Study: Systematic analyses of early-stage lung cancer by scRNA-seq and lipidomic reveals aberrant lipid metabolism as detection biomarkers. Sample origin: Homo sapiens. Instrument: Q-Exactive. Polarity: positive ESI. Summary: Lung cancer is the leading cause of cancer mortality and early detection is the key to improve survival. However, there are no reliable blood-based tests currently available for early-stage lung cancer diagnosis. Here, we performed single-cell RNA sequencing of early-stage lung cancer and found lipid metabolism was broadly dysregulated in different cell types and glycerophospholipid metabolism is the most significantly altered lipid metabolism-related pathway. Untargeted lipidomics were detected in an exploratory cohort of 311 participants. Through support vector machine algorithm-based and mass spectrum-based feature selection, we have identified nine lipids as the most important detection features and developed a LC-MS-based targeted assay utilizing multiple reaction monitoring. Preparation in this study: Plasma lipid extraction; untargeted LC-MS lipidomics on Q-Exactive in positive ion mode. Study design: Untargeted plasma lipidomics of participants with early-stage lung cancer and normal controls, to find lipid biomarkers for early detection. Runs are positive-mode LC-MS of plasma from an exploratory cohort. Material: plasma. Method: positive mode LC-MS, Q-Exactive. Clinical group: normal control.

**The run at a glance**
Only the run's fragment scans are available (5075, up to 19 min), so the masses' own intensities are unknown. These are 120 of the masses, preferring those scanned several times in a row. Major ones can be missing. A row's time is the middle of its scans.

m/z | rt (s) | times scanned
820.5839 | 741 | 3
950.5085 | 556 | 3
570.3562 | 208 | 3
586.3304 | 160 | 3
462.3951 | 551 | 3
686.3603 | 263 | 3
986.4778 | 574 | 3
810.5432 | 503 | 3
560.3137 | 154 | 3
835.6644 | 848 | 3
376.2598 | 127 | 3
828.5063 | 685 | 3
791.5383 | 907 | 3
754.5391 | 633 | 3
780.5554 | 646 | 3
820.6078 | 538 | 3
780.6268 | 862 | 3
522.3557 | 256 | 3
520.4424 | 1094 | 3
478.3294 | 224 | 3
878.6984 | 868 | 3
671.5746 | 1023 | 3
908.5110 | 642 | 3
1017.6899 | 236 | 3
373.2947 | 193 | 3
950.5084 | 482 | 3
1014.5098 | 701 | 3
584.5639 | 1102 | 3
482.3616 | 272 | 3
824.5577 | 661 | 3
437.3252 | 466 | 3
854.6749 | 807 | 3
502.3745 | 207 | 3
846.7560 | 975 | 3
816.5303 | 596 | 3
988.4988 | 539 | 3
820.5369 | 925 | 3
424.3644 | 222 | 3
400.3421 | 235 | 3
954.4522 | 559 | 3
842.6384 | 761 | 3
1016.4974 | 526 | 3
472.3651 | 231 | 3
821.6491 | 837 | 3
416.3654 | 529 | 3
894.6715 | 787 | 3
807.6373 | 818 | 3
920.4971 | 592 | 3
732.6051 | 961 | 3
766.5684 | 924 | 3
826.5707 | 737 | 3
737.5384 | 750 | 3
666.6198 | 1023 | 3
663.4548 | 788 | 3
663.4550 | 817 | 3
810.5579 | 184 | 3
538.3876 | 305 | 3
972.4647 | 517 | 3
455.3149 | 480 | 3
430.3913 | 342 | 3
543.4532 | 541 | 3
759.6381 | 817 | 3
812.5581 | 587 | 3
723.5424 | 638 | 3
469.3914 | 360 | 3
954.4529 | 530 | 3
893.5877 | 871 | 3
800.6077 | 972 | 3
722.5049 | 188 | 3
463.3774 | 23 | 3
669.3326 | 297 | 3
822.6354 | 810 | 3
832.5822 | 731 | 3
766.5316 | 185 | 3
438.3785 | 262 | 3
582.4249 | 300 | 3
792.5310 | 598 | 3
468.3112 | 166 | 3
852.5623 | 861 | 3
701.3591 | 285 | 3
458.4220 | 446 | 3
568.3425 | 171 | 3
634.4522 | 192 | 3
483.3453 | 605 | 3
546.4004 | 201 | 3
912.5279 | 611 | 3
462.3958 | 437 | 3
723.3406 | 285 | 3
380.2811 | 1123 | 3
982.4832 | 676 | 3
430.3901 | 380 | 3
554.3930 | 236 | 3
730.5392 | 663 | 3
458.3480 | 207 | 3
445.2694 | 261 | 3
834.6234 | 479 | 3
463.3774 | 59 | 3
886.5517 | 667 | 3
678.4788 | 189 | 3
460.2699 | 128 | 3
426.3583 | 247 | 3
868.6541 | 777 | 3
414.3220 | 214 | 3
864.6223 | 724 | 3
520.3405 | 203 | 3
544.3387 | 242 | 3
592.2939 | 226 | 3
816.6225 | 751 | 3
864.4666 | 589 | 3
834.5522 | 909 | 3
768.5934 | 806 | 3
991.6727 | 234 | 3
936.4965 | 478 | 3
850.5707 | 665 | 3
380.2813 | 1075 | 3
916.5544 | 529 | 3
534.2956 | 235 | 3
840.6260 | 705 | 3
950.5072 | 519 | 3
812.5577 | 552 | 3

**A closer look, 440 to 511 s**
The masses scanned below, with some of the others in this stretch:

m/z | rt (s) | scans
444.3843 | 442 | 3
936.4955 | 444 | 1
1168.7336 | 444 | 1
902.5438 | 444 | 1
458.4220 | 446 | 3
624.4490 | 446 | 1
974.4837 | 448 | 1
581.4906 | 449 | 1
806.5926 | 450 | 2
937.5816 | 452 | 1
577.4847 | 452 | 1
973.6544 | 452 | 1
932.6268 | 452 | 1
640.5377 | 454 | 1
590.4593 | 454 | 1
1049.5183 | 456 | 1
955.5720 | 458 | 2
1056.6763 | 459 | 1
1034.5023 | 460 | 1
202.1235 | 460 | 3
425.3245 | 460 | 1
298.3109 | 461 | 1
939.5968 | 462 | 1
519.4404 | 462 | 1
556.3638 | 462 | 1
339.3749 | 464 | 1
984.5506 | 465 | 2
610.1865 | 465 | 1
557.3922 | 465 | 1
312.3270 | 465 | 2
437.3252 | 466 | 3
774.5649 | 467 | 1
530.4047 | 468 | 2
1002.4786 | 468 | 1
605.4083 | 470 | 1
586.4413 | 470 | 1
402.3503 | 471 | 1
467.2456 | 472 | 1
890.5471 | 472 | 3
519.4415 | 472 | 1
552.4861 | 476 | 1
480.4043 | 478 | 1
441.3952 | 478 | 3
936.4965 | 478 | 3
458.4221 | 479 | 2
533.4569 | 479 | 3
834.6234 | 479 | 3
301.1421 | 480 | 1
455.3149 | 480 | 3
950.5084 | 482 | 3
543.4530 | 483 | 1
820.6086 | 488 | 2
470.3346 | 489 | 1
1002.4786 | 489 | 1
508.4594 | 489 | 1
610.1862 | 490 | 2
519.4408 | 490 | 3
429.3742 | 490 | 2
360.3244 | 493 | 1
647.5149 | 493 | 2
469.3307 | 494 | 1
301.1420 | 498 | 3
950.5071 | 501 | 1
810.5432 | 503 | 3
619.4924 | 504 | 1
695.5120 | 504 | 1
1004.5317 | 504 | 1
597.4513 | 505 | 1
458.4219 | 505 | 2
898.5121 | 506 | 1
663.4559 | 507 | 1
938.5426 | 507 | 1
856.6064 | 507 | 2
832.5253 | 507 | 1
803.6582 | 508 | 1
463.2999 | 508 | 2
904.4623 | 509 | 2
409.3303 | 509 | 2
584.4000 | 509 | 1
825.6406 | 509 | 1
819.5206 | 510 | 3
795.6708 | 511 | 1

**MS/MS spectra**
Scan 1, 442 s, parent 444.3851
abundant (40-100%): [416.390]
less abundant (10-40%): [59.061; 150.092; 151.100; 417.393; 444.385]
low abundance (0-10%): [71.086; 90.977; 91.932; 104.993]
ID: Best ion formula, uncertain: C29H50NO2+. This ion alone may not settle the call. (p = 0.52).
Assigned peaks: 150.092 C9H12NO+; 416.390 C28H50NO+ loss of CO; 444.385 precursor

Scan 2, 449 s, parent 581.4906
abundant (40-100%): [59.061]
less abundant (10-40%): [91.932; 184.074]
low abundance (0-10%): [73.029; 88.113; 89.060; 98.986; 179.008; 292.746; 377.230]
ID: Small ions: 73.029 C3H5O2+, 59.061 C2H7N2+. Candidate ion formulas, none certain: C34H65N2O5+, score 0.21.

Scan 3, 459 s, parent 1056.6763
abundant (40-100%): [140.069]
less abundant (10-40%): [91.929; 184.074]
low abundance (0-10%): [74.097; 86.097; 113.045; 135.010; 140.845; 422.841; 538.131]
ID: Small ions: 86.097 C5H12N+, 74.097 C4H12N+.

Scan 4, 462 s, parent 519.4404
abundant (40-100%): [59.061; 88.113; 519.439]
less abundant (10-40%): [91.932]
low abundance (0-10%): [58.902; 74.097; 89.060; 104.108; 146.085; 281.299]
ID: Ion formula C31H60NaO4+; adduct and structure open. This ion alone may not settle the call. Much of the strong signal is not assigned to this ion.

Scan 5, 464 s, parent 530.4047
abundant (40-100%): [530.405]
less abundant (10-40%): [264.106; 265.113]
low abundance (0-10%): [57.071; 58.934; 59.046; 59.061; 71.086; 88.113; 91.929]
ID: Small ions: 88.113 C5H14N+, 71.086 C5H11+, 59.061 C2H7N2+, 57.071 C4H9+.

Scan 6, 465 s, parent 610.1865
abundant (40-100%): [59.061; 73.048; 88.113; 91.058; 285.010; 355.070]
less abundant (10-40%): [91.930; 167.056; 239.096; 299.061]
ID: Reads as siloxane background ion. (p = 0.95)

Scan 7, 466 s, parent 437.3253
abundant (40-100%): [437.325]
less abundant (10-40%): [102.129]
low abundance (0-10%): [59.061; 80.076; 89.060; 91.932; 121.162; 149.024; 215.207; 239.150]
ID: Small ions: 102.129 C6H16N+, 89.060 C4H9O2+, 59.061 C2H7N2+.

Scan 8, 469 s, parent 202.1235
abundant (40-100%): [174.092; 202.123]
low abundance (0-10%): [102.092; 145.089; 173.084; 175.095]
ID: [M+H]+ of C13H15NO; best candidate, uncertain: 6-ethoxy-2,4-dimethylquinoline, CCOc1ccc2nc(C)cc(C)c2c1. (p = 0.67). Class: Quinolines and derivatives.
Candidates for C13H15NO [M+H]+, with the chance of each: 67% 6-ethoxy-2,4-dimethylquinoline, CCOc1ccc2nc(C)cc(C)c2c1; 33% something else
Assigned peaks: 174.092 C11H12NO+ loss of C2H4; 202.123 precursor

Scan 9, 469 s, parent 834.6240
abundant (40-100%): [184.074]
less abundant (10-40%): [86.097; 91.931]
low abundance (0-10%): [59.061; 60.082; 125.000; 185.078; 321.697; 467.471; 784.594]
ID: A weak lead: PC 37:1;O2, C45H88NO10P, [M+H]+. (p = 0.50).
Assigned peaks: 86.097 C5H12N+; 125.000 C2H6O4P+; 184.074 C5H15NO4P+

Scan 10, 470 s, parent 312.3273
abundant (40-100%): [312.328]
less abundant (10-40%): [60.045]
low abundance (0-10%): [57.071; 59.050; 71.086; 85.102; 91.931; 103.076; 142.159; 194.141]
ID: [M+H]+ of C20H41NO; a weak lead is N-octadecylacetamide, CCCCCCCCCCCCCCCCCCNC(C)=O or something close to it. (p = 0.51).
Candidates for C20H41NO [M+H]+, with the chance of each: 40% N-octadecylacetamide, CCCCCCCCCCCCCCCCCCNC(C)=O; 60% something else
Assigned peaks: 57.071 C4H9+; 59.050 C3H7O+; 60.045 C2H6NO+; 71.086 C5H11+; 85.102 C6H13+; 142.159 C9H20N+; 312.328 precursor

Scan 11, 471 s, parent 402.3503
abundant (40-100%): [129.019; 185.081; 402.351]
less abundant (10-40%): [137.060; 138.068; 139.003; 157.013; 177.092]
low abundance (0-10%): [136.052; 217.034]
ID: Not annotated.

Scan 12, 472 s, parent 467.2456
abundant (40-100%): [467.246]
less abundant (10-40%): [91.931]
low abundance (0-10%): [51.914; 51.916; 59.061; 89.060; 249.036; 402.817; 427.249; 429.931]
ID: Small ions: 89.060 C4H9O2+, 59.061 C2H7N2+.

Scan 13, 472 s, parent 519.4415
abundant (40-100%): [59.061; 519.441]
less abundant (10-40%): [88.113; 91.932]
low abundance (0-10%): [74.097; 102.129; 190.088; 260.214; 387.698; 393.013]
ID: Ion formula C31H60NaO4+; adduct and structure open. This ion alone may not settle the call. Much of the strong signal is not assigned to this ion.

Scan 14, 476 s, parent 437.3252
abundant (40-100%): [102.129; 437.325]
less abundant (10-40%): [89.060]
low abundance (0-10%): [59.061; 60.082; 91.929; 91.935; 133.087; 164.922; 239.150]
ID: Best ion formula, uncertain: C26H45O5+. This ion alone may not settle the call. Much of the strong signal is not assigned to this ion.

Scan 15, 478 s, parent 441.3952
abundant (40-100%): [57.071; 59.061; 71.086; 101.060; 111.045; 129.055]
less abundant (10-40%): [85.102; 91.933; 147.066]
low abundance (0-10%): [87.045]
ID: Ion C27H53O4+, likely [M+H]+ of C27H52O4; structure open. (p = 0.90). Class: Fatty Acyls.
Candidates for C27H52O4 [M+H]+, with the chance of each: 14% CCCCCCCCCCCCCOC(=O)CCCCC(=O)OCCCCCCCC (in silico); 86% something else
Assigned peaks: 57.071 C4H9+; 71.086 C5H11+; 85.102 C6H13+; 87.045 C4H7O2+; 101.060 C5H9O2+; 111.045 C6H7O2+; 129.055 C6H9O3+; 147.066 C6H11O4+

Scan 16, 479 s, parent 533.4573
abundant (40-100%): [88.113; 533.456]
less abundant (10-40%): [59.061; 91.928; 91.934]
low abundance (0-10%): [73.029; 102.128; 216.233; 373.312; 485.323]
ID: Ion formula C32H62NaO4+; adduct and structure open. This ion alone may not settle the call. Much of the strong signal is not assigned to this ion.

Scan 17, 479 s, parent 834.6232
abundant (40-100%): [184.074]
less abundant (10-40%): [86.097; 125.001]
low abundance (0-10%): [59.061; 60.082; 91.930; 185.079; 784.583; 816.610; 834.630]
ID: A weak lead: PC 37:1;O2, C45H88NO10P, [M+H]+. (p = 0.50).
Assigned peaks: 86.097 C5H12N+; 125.001 C2H6O4P+; 184.074 C5H15NO4P+; 834.630 precursor

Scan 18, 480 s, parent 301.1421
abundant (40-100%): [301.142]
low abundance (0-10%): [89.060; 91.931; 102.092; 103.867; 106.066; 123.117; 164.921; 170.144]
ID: Small ions: 106.066 C7H8N+, 89.060 C4H9O2+.

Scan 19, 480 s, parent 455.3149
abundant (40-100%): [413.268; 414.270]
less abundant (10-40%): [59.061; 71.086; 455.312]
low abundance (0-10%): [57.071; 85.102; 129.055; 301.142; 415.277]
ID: Best ion formula, uncertain: C27H44NaO4+. (p = 0.58).
Candidates for C27H44O4 [M+Na]+, with the chance of each: 29% 1-O-hexadecyl 2-O-propan-2-yl benzene-1,2-dicarboxylate, CCCCCCCCCCCCCCCCOC(=O)c1ccccc1C(=O)OC(C)C; 71% something else
Assigned peaks: 57.071 C4H9+; 71.086 C5H11+; 85.102 C6H13+; 129.055 C6H9O3+; 301.142 C16H22NaO4+; 413.268 C24H38NaO4+ loss of C3H6; 455.312 precursor

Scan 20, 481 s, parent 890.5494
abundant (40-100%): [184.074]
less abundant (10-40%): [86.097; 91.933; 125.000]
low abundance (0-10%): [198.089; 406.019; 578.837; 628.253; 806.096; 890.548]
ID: Best ion formula, uncertain: C47H82NNaO11P+. This ion alone may not settle the call. (p = 0.57).
Assigned peaks: 86.097 C5H12N+; 890.548 precursor

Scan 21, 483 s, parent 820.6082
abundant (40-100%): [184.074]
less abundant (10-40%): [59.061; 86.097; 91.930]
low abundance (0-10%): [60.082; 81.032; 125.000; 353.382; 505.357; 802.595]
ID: Small ions: 86.097 C5H12N+, 59.061 C2H7N2+.

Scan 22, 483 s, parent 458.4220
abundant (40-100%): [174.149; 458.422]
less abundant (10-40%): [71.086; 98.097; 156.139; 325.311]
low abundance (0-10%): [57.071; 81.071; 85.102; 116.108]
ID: Ion C27H56NO4+, likely [M+H]+ of C27H55NO4; structure open. (p = 0.89).
Candidates for C27H55NO4 [M+H]+, with the chance of each: 10% CCCCCCCCCCCCCCCCCC(=O)OC(C)CN(CC(C)O)CC(C)O (in silico); 90% something else
Assigned peaks: 57.071 C4H9+; 71.086 C5H11+; 81.071 C6H9+; 85.102 C6H13+; 98.097 C6H12N+; 116.108 C6H14NO+; 156.139 C9H18NO+; 174.149 C9H20NO2+; 325.311 C21H41O2+; 458.422 precursor

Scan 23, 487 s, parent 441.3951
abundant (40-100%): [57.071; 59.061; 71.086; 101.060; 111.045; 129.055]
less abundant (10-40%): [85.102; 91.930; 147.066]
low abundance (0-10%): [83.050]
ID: Ion C27H53O4+, likely [M+H]+ of C27H52O4; structure open. (p = 0.89). Class: Fatty Acyls.
Candidates for C27H52O4 [M+H]+, with the chance of each: 14% CCCCCCCCCCCCCOC(=O)CCCCC(=O)OCCCCCCCC (in silico); 86% something else
Assigned peaks: 57.071 C4H9+; 71.086 C5H11+; 83.050 C5H7O+; 85.102 C6H13+; 101.060 C5H9O2+; 111.045 C6H7O2+; 129.055 C6H9O3+; 147.066 C6H11O4+

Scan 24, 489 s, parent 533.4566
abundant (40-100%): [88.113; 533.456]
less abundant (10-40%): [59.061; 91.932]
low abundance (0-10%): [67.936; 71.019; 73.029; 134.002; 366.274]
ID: Ion formula C32H62NaO4+; adduct and structure open. This ion alone may not settle the call. Much of the strong signal is not assigned to this ion.

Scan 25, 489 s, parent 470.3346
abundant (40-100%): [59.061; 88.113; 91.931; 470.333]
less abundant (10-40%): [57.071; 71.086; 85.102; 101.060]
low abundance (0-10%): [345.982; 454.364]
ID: Best ion formula, uncertain: C22H48NO9+. This ion alone may not settle the call. (p = 0.57).
Assigned peaks: 57.071 C4H9+; 71.086 C5H11+; 85.102 C6H13+; 88.113 C5H14N+; 101.060 C5H9O2+; 470.333 precursor

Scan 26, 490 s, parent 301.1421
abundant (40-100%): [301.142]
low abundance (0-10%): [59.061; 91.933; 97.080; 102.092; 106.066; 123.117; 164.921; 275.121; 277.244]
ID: Small ions: 106.066 C7H8N+, 59.061 C2H7N2+.

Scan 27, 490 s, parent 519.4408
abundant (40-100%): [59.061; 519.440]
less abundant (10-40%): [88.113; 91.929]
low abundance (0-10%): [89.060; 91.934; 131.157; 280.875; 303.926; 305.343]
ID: Ion formula C31H60NaO4+; adduct and structure open. This ion alone may not settle the call.

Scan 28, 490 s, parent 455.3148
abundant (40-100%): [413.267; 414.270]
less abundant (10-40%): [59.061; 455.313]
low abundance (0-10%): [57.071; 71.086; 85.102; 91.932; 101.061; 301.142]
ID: Best ion formula, uncertain: C27H44NaO4+. (p = 0.58).
Candidates for C27H44O4 [M+Na]+, with the chance of each: 29% 1-O-hexadecyl 2-O-propan-2-yl benzene-1,2-dicarboxylate, CCCCCCCCCCCCCCCCOC(=O)c1ccccc1C(=O)OC(C)C; 71% something else
Assigned peaks: 57.071 C4H9+; 71.086 C5H11+; 85.102 C6H13+; 101.061 C5H9O2+; 301.142 C16H22NaO4+; 413.267 C24H38NaO4+ loss of C3H6; 455.313 precursor

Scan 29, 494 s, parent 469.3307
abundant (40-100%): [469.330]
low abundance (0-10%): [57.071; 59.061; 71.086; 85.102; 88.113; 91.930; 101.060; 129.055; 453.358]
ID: Best ion formula, uncertain: C28H46NaO4+. This ion alone may not settle the call. (p = 0.82).
Assigned peaks: 57.071 C4H9+; 71.086 C5H11+; 85.102 C6H13+; 101.060 C5H9O2+; 129.055 C6H9O3+; 469.330 precursor

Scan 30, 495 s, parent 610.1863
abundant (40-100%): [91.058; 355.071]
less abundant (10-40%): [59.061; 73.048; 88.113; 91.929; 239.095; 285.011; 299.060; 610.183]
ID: Reads as siloxane background ion. (p = 0.95)

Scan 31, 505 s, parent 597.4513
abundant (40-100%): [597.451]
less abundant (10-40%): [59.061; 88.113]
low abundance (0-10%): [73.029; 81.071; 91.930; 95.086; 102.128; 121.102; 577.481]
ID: Best ion formula, uncertain: C36H62NaO5+. This ion alone may not settle the call.

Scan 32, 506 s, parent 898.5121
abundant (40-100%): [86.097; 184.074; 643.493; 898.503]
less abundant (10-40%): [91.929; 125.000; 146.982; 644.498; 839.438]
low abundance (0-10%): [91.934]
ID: Losses from the precursor: C3H9N to 839.438. Small ions: 86.097 C5H12N+.

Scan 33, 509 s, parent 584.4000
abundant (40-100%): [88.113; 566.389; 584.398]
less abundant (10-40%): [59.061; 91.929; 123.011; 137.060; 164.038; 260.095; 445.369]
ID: Losses from the precursor: H2O to 566.389. Small ions: 88.113 C5H14N+, 59.061 C2H7N2+. Candidate ion formulas, none certain: C34H55N3O3P+, score 0.14.

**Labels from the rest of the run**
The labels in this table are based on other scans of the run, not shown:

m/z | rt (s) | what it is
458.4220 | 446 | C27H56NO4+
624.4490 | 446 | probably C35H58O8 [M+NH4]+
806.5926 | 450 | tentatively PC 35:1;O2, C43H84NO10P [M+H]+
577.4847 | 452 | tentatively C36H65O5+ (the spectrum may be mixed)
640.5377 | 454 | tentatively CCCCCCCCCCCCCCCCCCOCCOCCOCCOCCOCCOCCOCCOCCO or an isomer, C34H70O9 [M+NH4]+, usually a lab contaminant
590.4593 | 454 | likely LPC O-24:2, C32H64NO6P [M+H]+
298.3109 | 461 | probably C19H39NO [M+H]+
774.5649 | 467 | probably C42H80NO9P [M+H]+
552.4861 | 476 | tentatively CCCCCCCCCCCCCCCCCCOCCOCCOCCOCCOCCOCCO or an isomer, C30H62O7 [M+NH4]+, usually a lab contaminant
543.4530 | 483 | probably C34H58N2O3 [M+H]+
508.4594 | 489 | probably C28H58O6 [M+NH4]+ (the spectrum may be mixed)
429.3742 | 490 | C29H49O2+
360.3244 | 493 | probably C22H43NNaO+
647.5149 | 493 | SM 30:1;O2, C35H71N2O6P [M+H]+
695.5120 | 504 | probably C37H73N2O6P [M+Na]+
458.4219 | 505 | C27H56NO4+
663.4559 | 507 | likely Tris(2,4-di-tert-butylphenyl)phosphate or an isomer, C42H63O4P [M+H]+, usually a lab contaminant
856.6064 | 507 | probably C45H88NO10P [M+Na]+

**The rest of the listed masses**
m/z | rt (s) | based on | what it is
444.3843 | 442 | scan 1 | tentatively C29H50NO2+
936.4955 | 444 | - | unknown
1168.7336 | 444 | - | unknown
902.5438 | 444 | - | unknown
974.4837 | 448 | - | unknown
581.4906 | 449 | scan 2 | unknown
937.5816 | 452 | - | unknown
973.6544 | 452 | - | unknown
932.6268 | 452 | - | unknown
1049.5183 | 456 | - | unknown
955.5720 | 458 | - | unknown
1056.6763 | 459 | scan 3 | unknown
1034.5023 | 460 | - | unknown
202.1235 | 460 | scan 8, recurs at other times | tentatively 6-ethoxy-2,4-dimethylquinoline, C13H15NO [M+H]+ (perhaps background, or a peak's tail)
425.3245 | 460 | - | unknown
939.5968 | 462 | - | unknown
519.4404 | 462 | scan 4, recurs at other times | probably C31H60NaO4+ (the spectrum may be mixed) (perhaps background, or a peak's tail)
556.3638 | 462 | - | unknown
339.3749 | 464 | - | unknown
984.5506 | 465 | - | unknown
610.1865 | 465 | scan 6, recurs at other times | probably a siloxane background ion (perhaps background, or a peak's tail)
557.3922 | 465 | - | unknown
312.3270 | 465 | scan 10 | tentatively N-octadecylacetamide or an isomer, C20H41NO [M+H]+
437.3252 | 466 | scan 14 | tentatively C26H45O5+ (the spectrum may be mixed)
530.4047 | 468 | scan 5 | unknown
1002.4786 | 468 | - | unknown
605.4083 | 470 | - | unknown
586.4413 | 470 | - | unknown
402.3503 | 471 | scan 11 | unknown
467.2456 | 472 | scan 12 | unknown
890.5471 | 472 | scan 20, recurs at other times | tentatively C47H82NNaO11P+ (perhaps background, or a peak's tail)
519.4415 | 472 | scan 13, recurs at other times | probably C31H60NaO4+ (the spectrum may be mixed) (perhaps background, or a peak's tail)
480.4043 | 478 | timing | probably [M+Na]+ of the molecule that gives 458.4221 (C27H55NO4)
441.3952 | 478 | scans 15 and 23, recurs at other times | probably C27H52O4 [M+H]+ (perhaps background, or a peak's tail)
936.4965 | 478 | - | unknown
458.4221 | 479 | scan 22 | probably C27H55NO4 [M+H]+
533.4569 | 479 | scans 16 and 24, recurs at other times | probably C32H62NaO4+ (the spectrum may be mixed) (perhaps background, or a peak's tail)
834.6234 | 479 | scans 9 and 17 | tentatively PC 37:1;O2, C45H88NO10P [M+H]+
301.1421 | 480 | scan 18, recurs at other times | unknown (perhaps background, or a peak's tail)
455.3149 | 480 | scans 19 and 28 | tentatively C27H44NaO4+
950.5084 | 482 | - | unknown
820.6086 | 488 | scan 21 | unknown
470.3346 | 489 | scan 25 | tentatively C22H48NO9+
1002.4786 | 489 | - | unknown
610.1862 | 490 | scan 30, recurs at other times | probably a siloxane background ion (perhaps background, or a peak's tail)
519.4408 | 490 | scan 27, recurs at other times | probably C31H60NaO4+ (perhaps background, or a peak's tail)
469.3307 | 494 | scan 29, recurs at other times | tentatively C28H46NaO4+ (perhaps background, or a peak's tail)
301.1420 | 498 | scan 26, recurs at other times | unknown (perhaps background, or a peak's tail)
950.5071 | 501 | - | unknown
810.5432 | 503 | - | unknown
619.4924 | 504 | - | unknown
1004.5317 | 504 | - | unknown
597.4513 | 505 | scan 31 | tentatively C36H62NaO5+
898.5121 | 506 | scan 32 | unknown
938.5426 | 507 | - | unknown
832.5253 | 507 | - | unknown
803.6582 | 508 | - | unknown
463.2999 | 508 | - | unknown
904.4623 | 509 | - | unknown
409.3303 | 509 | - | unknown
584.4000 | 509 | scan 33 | unknown
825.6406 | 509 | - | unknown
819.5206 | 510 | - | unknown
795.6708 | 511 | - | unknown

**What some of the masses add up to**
- At 479 s, 2 masses probably come from one molecule, C27H55NO4: 458.4221 [M+H]+ and 480.4043 [M+Na]+.